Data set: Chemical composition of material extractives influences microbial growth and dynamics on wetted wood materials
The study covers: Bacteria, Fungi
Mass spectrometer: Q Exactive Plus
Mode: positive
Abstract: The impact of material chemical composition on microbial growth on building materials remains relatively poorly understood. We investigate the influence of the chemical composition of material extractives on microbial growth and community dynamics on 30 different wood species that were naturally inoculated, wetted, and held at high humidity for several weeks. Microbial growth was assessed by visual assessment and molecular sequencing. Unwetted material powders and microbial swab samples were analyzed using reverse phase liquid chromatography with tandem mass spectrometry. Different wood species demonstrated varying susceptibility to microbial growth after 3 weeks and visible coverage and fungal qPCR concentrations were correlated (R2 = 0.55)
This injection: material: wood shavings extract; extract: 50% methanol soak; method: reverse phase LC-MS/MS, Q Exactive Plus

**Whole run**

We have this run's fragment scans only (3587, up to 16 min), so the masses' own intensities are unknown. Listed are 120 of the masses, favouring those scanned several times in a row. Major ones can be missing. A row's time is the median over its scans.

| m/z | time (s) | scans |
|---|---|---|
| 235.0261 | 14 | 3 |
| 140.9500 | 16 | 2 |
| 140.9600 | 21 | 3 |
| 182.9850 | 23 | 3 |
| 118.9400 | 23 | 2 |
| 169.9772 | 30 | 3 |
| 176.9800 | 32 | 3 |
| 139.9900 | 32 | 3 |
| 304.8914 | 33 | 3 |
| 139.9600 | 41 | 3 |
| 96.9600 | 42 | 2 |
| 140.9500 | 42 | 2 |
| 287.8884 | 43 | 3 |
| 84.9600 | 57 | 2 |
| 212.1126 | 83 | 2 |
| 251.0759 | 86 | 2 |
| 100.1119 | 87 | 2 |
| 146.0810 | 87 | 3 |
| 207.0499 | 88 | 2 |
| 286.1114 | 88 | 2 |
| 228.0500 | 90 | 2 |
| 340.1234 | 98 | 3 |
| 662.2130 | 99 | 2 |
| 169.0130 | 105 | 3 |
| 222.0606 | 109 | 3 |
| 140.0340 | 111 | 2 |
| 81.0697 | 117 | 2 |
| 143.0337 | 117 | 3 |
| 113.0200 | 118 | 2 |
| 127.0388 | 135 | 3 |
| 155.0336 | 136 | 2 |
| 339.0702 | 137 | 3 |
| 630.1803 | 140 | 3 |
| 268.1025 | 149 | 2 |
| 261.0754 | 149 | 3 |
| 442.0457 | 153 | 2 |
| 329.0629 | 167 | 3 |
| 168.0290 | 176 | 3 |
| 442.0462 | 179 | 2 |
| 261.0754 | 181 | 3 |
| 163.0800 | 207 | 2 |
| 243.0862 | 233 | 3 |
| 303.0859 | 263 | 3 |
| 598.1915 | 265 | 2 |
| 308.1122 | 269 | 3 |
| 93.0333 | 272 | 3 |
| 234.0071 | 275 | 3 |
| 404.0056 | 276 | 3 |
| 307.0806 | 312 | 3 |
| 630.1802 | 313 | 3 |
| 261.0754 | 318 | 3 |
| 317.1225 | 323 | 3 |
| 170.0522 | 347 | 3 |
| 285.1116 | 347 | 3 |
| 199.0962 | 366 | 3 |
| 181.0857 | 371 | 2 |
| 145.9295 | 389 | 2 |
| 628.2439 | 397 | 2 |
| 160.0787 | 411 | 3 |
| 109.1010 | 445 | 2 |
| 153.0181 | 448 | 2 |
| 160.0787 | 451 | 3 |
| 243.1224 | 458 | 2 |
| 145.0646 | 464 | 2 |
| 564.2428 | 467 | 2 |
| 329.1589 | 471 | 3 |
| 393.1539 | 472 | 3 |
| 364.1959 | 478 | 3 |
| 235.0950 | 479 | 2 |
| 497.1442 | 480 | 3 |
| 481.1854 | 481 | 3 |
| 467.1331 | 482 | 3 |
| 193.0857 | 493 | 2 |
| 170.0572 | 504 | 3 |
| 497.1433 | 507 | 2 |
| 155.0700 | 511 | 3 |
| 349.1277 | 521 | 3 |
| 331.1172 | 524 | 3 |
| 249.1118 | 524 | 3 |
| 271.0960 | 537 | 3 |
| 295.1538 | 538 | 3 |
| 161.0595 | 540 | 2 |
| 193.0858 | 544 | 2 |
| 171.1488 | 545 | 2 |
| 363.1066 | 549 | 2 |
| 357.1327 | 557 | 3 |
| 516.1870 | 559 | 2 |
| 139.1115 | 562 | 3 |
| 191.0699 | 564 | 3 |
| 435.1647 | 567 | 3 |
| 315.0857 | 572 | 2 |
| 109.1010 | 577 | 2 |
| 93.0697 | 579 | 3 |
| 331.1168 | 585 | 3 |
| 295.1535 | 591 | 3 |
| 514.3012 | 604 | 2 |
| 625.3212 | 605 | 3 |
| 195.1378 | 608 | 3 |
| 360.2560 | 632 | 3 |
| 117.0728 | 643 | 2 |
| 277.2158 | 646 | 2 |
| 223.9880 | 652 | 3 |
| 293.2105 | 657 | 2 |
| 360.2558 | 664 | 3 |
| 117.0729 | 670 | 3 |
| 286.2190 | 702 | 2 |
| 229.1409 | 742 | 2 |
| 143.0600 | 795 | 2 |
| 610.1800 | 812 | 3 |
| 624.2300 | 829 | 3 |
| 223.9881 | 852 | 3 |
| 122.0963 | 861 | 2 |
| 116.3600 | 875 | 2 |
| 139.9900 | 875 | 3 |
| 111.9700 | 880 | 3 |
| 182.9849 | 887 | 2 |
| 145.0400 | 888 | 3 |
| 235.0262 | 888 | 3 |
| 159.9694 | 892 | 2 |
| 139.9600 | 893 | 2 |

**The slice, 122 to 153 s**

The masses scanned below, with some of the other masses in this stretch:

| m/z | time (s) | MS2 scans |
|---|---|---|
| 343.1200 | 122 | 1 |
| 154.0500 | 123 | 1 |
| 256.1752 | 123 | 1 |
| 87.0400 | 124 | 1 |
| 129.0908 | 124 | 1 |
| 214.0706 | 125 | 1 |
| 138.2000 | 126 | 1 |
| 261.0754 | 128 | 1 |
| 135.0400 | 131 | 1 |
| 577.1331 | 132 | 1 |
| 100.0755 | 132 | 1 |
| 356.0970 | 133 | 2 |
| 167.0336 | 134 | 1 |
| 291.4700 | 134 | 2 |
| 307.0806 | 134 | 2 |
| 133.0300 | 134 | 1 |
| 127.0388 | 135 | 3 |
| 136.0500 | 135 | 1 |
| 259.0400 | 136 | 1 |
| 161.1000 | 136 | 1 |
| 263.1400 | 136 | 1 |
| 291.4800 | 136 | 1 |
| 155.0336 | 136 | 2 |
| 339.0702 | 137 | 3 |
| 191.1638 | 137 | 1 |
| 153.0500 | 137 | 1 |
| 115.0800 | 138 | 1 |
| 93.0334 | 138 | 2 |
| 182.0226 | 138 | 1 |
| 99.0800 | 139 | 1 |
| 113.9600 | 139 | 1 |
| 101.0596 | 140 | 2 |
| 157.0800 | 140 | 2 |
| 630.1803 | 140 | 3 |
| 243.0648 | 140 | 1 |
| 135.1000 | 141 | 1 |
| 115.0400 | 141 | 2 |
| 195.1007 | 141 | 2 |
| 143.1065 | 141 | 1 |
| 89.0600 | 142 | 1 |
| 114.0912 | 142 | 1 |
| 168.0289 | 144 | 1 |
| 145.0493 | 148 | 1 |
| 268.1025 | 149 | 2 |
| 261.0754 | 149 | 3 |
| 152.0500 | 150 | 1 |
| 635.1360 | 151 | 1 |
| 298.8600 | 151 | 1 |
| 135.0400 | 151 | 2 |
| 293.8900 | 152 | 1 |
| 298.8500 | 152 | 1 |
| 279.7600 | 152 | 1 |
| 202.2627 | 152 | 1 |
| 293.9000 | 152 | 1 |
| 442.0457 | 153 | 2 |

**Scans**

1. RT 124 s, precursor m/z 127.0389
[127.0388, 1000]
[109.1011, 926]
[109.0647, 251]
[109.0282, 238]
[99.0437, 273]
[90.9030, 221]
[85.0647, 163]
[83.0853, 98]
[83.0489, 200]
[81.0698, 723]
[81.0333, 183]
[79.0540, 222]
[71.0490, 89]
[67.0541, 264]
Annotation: Ion formula probably C6H7O3+.

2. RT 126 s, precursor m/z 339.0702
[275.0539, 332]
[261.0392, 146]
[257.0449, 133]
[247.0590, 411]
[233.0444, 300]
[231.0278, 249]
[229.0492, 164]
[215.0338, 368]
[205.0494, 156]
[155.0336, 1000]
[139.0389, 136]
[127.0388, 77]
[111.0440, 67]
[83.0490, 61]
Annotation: C15H15O9+; most likely C15H14O9 as [M+H]+. No structure assigned.
Peaks:
- 83.0490 = C5H7O+
- 111.0440 = C6H7O2+
- 127.0388 = C6H7O3+
- 139.0389 = C7H7O3+
- 155.0336 = C7H7O4+
- 205.0494 = C11H9O4+
- 215.0338 = C12H7O4+
- 229.0492 = C13H9O4+
- 231.0278 = C12H7O5+
- 233.0444 = C12H9O5+
- 247.0590 = C13H11O5+ (loss of C2H4O4)
- 257.0449 = C14H9O5+
- 261.0392 = C13H9O6+ (loss of C2H6O3)
- 275.0539 = C14H11O6+ (loss of CH2O2 + H2O)

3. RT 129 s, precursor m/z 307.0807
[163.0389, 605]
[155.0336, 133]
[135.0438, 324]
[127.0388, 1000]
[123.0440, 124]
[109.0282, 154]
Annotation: Composition C15H15O7+; not identified further.
Peaks:
- 109.0282 = C6H5O2+
- 123.0440 = C7H7O2+
- 127.0388 = C6H7O3+
- 135.0438 = C8H7O2+
- 155.0336 = C7H7O4+
- 163.0389 = C9H7O3+

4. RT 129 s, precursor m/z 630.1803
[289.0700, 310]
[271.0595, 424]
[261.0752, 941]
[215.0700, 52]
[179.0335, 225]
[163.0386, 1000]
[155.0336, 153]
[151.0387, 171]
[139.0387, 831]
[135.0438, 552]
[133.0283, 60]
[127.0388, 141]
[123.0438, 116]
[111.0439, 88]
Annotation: C30H32NO14+; most likely C30H28O14 as [M+NH4]+. No structure assigned.
Peaks:
- 111.0439 = C6H7O2+
- 123.0438 = C7H7O2+
- 127.0388 = C6H7O3+
- 133.0283 = C8H5O2+
- 135.0438 = C8H7O2+
- 139.0387 = C7H7O3+
- 151.0387 = C8H7O3+
- 155.0336 = C7H7O4+
- 163.0386 = C9H7O3+
- 179.0335 = C9H7O4+
- 215.0700 = C13H11O3+
- 261.0752 = C14H13O5+
- 271.0595 = C15H11O5+
- 289.0700 = C15H13O6+

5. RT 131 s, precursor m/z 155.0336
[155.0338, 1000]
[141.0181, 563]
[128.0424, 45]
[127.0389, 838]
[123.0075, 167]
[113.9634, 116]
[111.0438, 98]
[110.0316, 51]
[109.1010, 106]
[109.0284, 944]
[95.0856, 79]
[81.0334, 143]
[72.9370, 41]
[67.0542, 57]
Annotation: Composition C7H7O4+; not identified further.
Peaks:
- 67.0542 = C5H7+ (loss of C2O4)
- 81.0334 = C5H5O+ (loss of C2H2O3)
- 109.0284 = C6H5O2+ (loss of CH2O2)
- 111.0438 = C6H7O2+ (loss of CO2)
- 127.0389 = C6H7O3+ (loss of CO)
- 141.0181 = C6H5O4+ (loss of CH2)
- 155.0338 = precursor

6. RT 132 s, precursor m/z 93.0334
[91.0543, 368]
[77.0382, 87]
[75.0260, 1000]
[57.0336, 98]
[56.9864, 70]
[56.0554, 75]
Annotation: Composition C6H5O+; not identified further. Another ion of the same compound would help confirm this.

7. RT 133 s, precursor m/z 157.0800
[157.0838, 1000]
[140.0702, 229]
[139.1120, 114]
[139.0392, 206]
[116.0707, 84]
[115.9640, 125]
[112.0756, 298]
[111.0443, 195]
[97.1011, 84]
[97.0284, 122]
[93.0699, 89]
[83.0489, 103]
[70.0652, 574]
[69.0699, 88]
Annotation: Fragments with one fitting formula: 97.1011 C7H13+, 93.0699 C7H9+, 70.0652 C4H8N+, 69.0699 C5H9+. Formula: undetermined. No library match.

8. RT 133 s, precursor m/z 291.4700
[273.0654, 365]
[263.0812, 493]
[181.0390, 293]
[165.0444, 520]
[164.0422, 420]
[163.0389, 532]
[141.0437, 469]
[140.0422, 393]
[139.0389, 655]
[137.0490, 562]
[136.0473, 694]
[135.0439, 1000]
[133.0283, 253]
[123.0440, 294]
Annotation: Formula: undetermined. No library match.

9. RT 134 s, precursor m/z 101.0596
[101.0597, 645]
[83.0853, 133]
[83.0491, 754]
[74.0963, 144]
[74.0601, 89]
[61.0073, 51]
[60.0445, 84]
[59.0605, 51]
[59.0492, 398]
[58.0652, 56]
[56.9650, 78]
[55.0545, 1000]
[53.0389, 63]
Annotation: Composition C5H9O2+; not identified further. May be an in-source fragment.
Peaks:
- 53.0389 = C4H5+ (loss of CH4O2)
- 55.0545 = C4H7+ (loss of CH2O2)
- 59.0492 = C3H7O+ (loss of C2H2O)
- 83.0491 = C5H7O+ (loss of H2O)
- 101.0597 = precursor

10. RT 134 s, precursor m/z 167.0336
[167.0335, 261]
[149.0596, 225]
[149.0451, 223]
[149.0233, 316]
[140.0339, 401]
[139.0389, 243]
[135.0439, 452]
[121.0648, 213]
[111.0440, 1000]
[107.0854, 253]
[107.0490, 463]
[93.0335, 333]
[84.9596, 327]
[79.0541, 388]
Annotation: Composition C8H7O4+; not identified further.
Peaks:
- 79.0541 = C6H7+ (loss of C2O4)
- 93.0335 = C6H5O+ (loss of C2H2O3)
- 111.0440 = C6H7O2+ (loss of C2O2)
- 139.0389 = C7H7O3+ (loss of CO)
- 149.0233 = C8H5O3+ (loss of H2O)
- 167.0335 = precursor
Candidates, with the chance of each:
- 3,4-Dihydroxymandelic acid, O=C(O)C(O)c1ccc(O)c(O)c1 as [M+H-H2O]+ (0.21)
- (4-formyl-2-hydroxyphenyl) formate, O=COc1ccc(C=O)cc1O as [M+H]+ (0.03)
- not listed (0.76)

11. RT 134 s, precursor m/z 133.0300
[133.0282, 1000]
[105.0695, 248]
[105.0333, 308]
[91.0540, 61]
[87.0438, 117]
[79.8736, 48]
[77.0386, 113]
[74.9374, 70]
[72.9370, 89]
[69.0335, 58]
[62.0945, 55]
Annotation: Fragments with one fitting formula: 87.0438 C4H7O2+, 77.0386 C6H5+, 69.0335 C4H5O+. Formula: undetermined. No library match.

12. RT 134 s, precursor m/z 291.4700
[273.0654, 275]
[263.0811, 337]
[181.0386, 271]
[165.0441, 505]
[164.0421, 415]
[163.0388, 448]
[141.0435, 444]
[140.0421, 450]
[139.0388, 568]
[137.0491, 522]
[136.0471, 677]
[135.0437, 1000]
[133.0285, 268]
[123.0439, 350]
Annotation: Formula: undetermined. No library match.

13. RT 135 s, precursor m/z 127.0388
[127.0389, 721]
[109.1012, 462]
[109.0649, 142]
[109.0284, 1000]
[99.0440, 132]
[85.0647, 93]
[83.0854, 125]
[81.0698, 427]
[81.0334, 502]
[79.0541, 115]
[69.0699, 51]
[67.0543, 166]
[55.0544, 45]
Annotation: Composition C6H7O3+; not identified further.
Peaks:
- 55.0544 = C4H7+ (loss of C2O3)
- 81.0334 = C5H5O+ (loss of CH2O2)
- 99.0440 = C5H7O2+ (loss of CO)
- 109.0284 = C6H5O2+ (loss of H2O)
- 127.0389 = precursor

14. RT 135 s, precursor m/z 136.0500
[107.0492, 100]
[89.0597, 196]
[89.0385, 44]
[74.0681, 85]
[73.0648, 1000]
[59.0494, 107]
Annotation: Fragments with one fitting formula: 107.0492 C7H7O+, 73.0648 C4H9O+, 59.0494 C3H7O+. Formula: undetermined. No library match.

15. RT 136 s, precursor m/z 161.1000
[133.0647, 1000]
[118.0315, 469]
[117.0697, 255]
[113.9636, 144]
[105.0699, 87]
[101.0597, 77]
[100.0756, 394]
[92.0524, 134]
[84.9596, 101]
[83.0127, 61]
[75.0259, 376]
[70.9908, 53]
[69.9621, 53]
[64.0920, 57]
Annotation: Ion formula probably C7H14NO3+. The selected precursor is its M+1 isotope peak.

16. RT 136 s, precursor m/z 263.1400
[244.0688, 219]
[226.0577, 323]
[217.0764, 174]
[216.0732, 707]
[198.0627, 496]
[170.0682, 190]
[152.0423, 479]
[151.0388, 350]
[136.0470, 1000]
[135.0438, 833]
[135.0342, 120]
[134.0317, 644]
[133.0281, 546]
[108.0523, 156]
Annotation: Formula: undetermined. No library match.

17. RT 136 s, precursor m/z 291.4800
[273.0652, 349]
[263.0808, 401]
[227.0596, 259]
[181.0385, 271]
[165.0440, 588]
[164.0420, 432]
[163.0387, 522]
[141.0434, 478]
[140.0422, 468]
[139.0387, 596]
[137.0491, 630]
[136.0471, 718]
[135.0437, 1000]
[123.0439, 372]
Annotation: Formula: undetermined. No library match.

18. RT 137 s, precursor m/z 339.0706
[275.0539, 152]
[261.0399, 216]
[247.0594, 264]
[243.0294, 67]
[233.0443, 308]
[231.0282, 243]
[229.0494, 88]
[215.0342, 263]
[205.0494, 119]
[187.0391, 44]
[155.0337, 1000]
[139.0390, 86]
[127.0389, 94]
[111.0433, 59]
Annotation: C15H15O9+; most likely C15H14O9 as [M+H]+. No structure assigned.
Peaks:
- 111.0433 = C6H7O2+
- 127.0389 = C6H7O3+
- 139.0390 = C7H7O3+
- 155.0337 = C7H7O4+
- 187.0391 = C11H7O3+
- 205.0494 = C11H9O4+
- 215.0342 = C12H7O4+
- 229.0494 = C13H9O4+
- 231.0282 = C12H7O5+
- 233.0443 = C12H9O5+
- 243.0294 = C13H7O5+
- 247.0594 = C13H11O5+ (loss of C2H4O4)
- 261.0399 = C13H9O6+ (loss of C2H6O3)
- 275.0539 = C14H11O6+ (loss of CH2O2 + H2O)

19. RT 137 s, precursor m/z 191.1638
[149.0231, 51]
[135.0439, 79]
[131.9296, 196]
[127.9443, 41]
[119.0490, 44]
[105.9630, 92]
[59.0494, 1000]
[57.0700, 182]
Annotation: C10H23O3+; most likely C10H22O3 as [M+H]+. No structure assigned. Likely class: Organooxygen compounds. A better scan would help confirm this.
Peaks:
- 57.0700 = C4H9+
- 59.0494 = C3H7O+
Candidates for C10H22O3 [M+H]+, with the chance of each:
- 1-(1-butoxypropoxy)propan-1-ol, CCCCOC(CC)OC(O)CC (0.05)
- 3-(3-butoxypropoxy)propan-1-ol, CCCCOCCCOCCCO (in silico) (0.04)
- 1-(1-butoxypropan-2-yloxy)propan-2-ol, CCCCOCC(C)OCC(C)O (0.03)
- not listed (0.88)

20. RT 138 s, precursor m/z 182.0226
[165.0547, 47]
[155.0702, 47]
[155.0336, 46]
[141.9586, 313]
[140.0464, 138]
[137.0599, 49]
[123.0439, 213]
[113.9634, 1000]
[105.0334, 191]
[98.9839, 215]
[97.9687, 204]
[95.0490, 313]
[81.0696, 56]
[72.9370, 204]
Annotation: Likely inorganic or metal-containing ion.

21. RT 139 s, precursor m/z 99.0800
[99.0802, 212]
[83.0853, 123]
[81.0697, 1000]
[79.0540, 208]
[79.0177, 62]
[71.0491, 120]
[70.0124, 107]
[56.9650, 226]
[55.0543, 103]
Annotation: C6H11O+; most likely C6H10O as [M+H]+. No structure assigned.
Peaks:
- 55.0543 = C4H7+ (loss of C2H4O)
- 71.0491 = C4H7O+ (loss of C2H4)
- 81.0697 = C6H9+ (loss of H2O)
- 99.0802 = precursor

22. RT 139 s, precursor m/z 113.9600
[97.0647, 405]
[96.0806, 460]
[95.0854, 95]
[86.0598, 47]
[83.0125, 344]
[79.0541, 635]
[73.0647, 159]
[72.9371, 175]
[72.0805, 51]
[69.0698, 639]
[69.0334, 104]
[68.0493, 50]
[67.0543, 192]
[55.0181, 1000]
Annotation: Formula: undetermined. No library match.

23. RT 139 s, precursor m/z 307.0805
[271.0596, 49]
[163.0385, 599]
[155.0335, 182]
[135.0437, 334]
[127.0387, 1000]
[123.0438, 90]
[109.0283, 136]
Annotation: Composition C15H15O7+; not identified further.
Peaks:
- 109.0283 = C6H5O2+
- 123.0438 = C7H7O2+
- 127.0387 = C6H7O3+
- 135.0437 = C8H7O2+
- 155.0335 = C7H7O4+
- 163.0385 = C9H7O3+
- 271.0596 = C15H11O5+ (loss of 2 H2O)

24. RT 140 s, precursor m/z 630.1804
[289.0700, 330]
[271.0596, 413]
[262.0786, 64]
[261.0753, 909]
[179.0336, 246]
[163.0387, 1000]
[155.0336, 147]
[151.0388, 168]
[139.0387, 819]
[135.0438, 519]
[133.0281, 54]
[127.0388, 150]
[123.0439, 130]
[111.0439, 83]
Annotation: C30H32NO14+; most likely C30H28O14 as [M+NH4]+. No structure assigned.
Peaks:
- 111.0439 = C6H7O2+
- 123.0439 = C7H7O2+
- 127.0388 = C6H7O3+
- 133.0281 = C8H5O2+
- 135.0438 = C8H7O2+
- 139.0387 = C7H7O3+
- 151.0388 = C8H7O3+
- 155.0336 = C7H7O4+
- 163.0387 = C9H7O3+
- 179.0336 = C9H7O4+
- 261.0753 = C14H13O5+
- 271.0596 = C15H11O5+
- 289.0700 = C15H13O6+

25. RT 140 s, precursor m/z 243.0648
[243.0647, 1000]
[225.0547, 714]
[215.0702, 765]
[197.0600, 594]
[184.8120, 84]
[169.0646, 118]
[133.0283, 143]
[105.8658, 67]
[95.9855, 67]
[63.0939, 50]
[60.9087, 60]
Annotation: Composition C14H11O4+; not identified further.
Peaks:
- 133.0283 = C8H5O2+
- 169.0646 = C12H9O+ (loss of C2H2O3)
- 197.0600 = C13H9O2+ (loss of CH2O2)
- 215.0702 = C13H11O3+ (loss of CO)
- 225.0547 = C14H9O3+ (loss of H2O)
- 243.0647 = precursor

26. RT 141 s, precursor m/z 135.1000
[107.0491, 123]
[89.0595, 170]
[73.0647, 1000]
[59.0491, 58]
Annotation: C6H15O3+; most likely C6H14O3 as [M+H]+. No structure assigned. Likely class: Organooxygen compounds.
Peaks:
- 59.0491 = C3H7O+ (loss of C3H8O2)
- 73.0647 = C4H9O+ (loss of C2H6O2)
- 89.0595 = C4H9O2+ (loss of C2H6O)
Candidates for C6H14O3 [M+H]+, with the chance of each:
- 2-(2-Ethoxyethoxy)ethanol, CCOCCOCCO (0.22)
- not listed (0.78)

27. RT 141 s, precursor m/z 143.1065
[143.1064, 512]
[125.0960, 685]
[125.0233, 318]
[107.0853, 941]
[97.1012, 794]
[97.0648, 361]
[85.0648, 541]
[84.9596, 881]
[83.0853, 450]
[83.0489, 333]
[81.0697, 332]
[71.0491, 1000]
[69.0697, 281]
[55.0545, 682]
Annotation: C8H15O2+; most likely C8H14O2 as [M+H]+. No structure assigned.
Peaks:
- 55.0545 = C4H7+ (loss of C4H8O2)
- 69.0697 = C5H9+ (loss of C3H6O2)
- 71.0491 = C4H7O+ (loss of C4H8O)
- 81.0697 = C6H9+ (loss of C2H6O2)
- 83.0489 = C5H7O+ (loss of C3H8O)
- 83.0853 = C6H11+ (loss of C2H4O2)
- 85.0648 = C5H9O+ (loss of C3H6O)
- 97.0648 = C6H9O+ (loss of C2H6O)
- 97.1012 = C7H13+ (loss of CH2O2)
- 107.0853 = C8H11+ (loss of 2 H2O)
- 125.0960 = C8H13O+ (loss of H2O)
- 143.1064 = precursor

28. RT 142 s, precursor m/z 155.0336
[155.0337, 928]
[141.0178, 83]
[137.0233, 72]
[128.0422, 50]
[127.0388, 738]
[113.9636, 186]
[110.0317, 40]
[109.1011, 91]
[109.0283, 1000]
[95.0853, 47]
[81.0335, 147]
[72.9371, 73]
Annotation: Composition C7H7O4+; not identified further.
Peaks:
- 81.0335 = C5H5O+ (loss of C2H2O3)
- 109.0283 = C6H5O2+ (loss of CH2O2)
- 127.0388 = C6H7O3+ (loss of CO)
- 137.0233 = C7H5O3+ (loss of H2O)
- 141.0178 = C6H5O4+ (loss of CH2)
- 155.0337 = precursor

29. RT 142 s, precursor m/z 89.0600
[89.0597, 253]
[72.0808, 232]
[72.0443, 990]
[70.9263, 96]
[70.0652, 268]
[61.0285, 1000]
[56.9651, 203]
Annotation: Losses from the precursor: C2H4 to 61.0285. Fragments with one fitting formula: 61.0285 C2H5O2+. Formula: undetermined. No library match.

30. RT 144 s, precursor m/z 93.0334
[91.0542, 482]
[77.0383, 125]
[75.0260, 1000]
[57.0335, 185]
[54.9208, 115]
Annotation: Composition C6H5O+; not identified further. Another ion of the same compound would help confirm this.

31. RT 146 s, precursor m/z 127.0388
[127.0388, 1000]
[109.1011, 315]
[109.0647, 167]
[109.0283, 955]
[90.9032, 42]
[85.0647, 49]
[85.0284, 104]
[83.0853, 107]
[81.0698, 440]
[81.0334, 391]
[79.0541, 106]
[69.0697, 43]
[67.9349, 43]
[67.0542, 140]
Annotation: Composition C6H7O3+; not identified further.
Peaks:
- 81.0334 = C5H5O+ (loss of CH2O2)
- 85.0284 = C4H5O2+ (loss of C2H2O)
- 109.0283 = C6H5O2+ (loss of H2O)
- 127.0388 = precursor

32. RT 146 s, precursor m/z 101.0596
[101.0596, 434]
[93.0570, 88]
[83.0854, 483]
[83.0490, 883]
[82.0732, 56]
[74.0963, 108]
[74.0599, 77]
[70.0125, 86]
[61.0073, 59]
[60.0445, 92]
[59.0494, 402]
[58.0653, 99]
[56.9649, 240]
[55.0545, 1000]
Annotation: C5H9O2+; most likely C5H8O2 as [M+H]+. No structure assigned.
Peaks:
- 55.0545 = C4H7+ (loss of CH2O2)
- 59.0494 = C3H7O+ (loss of C2H2O)
- 83.0490 = C5H7O+ (loss of H2O)
- 101.0596 = precursor
Candidates for C5H8O2 [M+H]+, with the chance of each:
- Acetylacetone, CC(=O)CC(C)=O (0.25)
- 4-Oxopentanal, CC(=O)CCC=O (0.11)
- Glutaraldehyde, O=CCCCC=O (0.07)
- 5-valerolactone, O=C1CCCCO1 (0.06)
- not listed (0.51)

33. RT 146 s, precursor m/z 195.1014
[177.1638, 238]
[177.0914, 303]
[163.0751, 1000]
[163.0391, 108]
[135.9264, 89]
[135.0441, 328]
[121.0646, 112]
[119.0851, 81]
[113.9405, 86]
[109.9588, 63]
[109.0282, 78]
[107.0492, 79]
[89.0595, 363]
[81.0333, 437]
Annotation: Composition C11H15O3+; not identified further.
Peaks:
- 81.0333 = C5H5O+
- 107.0492 = C7H7O+ (loss of C4H8O2)
- 109.0282 = C6H5O2+ (loss of C5H10O)
- 119.0851 = C9H11+ (loss of C2H4O3)
- 121.0646 = C8H9O+ (loss of C3H6O2)
- 135.0441 = C8H7O2+ (loss of C3H8O)
- 163.0751 = C10H11O2+ (loss of CH4O)
- 177.0914 = C11H13O2+ (loss of H2O)

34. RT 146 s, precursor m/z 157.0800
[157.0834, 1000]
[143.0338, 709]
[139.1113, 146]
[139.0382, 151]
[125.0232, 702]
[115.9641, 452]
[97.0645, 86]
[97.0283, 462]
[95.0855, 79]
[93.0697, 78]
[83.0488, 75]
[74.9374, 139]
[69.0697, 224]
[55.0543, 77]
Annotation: Fragments with one fitting formula: 95.0855 C7H11+, 93.0697 C7H9+, 69.0697 C5H9+, 55.0543 C4H7+. Formula: undetermined. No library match.

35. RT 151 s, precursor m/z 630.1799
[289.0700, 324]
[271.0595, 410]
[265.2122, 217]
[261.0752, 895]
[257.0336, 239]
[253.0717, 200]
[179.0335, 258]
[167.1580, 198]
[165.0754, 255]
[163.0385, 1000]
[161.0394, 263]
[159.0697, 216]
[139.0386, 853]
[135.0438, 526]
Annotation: C30H32NO14+; most likely C30H28O14 as [M+NH4]+. No structure assigned.
Peaks:
- 135.0438 = C8H7O2+
- 139.0386 = C7H7O3+
- 163.0385 = C9H7O3+
- 165.0754 = C6H13O5+
- 179.0335 = C9H7O4+
- 261.0752 = C14H13O5+
- 271.0595 = C15H11O5+
- 289.0700 = C15H13O6+

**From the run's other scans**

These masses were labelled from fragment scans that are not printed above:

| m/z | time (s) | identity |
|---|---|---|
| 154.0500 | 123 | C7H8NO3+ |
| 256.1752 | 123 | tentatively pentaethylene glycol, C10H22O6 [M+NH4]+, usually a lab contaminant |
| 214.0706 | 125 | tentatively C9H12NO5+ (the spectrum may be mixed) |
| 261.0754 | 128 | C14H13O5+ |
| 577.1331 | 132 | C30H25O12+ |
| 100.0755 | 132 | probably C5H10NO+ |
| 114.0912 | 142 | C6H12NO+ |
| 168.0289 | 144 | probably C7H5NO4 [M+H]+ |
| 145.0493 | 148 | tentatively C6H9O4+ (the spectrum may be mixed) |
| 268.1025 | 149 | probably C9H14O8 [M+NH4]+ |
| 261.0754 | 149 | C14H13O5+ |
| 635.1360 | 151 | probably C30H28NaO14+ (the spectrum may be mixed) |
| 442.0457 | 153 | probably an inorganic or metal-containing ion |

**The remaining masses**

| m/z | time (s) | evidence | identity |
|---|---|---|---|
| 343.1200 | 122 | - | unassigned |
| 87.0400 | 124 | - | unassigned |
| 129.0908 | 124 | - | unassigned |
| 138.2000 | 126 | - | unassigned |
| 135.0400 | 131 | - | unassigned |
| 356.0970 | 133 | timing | probably [M+NH4]+ of the molecule that gives 339.0702 (C15H14O9) |
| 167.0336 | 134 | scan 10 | C8H7O4+ |
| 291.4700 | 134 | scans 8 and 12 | unassigned |
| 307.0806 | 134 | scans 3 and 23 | C15H15O7+ |
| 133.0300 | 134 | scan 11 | unassigned |
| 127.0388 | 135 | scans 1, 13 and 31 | tentatively C6H7O3+ |
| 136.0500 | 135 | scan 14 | unassigned |
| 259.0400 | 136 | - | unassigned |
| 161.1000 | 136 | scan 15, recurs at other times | perhaps an isotope peak of C7H14NO3+ (perhaps background, or a peak's tail) |
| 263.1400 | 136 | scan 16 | unassigned |
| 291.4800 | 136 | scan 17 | unassigned |
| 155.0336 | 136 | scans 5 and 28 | C7H7O4+ |
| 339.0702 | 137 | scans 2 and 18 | probably C15H14O9 [M+H]+ |
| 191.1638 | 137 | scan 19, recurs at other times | probably C10H22O3 [M+H]+ (perhaps background, or a peak's tail) |
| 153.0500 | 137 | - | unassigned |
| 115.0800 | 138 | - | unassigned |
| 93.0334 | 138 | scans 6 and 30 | probably C6H5O+ |
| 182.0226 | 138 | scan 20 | probably an inorganic or metal-containing ion |
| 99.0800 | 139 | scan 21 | probably C6H10O [M+H]+ |
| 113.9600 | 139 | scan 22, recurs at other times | unassigned (perhaps background, or a peak's tail) |
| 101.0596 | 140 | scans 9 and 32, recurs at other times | probably C5H8O2 [M+H]+ (perhaps background, or a peak's tail) |
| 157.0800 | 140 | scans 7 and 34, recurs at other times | unassigned (perhaps background, or a peak's tail) |
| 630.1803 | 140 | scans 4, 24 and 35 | probably C30H28O14 [M+NH4]+ |
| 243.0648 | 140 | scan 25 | C14H11O4+ |
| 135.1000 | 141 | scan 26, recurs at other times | probably C6H14O3 [M+H]+ (perhaps background, or a peak's tail) |
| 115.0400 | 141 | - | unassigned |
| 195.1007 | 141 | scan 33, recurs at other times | C11H15O3+ (perhaps background, or a peak's tail) |
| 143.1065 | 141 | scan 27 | probably C8H14O2 [M+H]+ |
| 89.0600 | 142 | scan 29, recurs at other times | unassigned (perhaps background, or a peak's tail) |
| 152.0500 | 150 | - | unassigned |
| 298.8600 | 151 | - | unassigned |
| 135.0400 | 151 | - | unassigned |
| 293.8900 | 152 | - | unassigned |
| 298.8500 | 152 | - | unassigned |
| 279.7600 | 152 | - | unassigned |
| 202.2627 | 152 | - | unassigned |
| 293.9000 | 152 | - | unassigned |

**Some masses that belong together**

- At 137 s, 2 masses probably come from one molecule, C15H14O9: 339.0702 [M+H]+ and 356.0970 [M+NH4]+.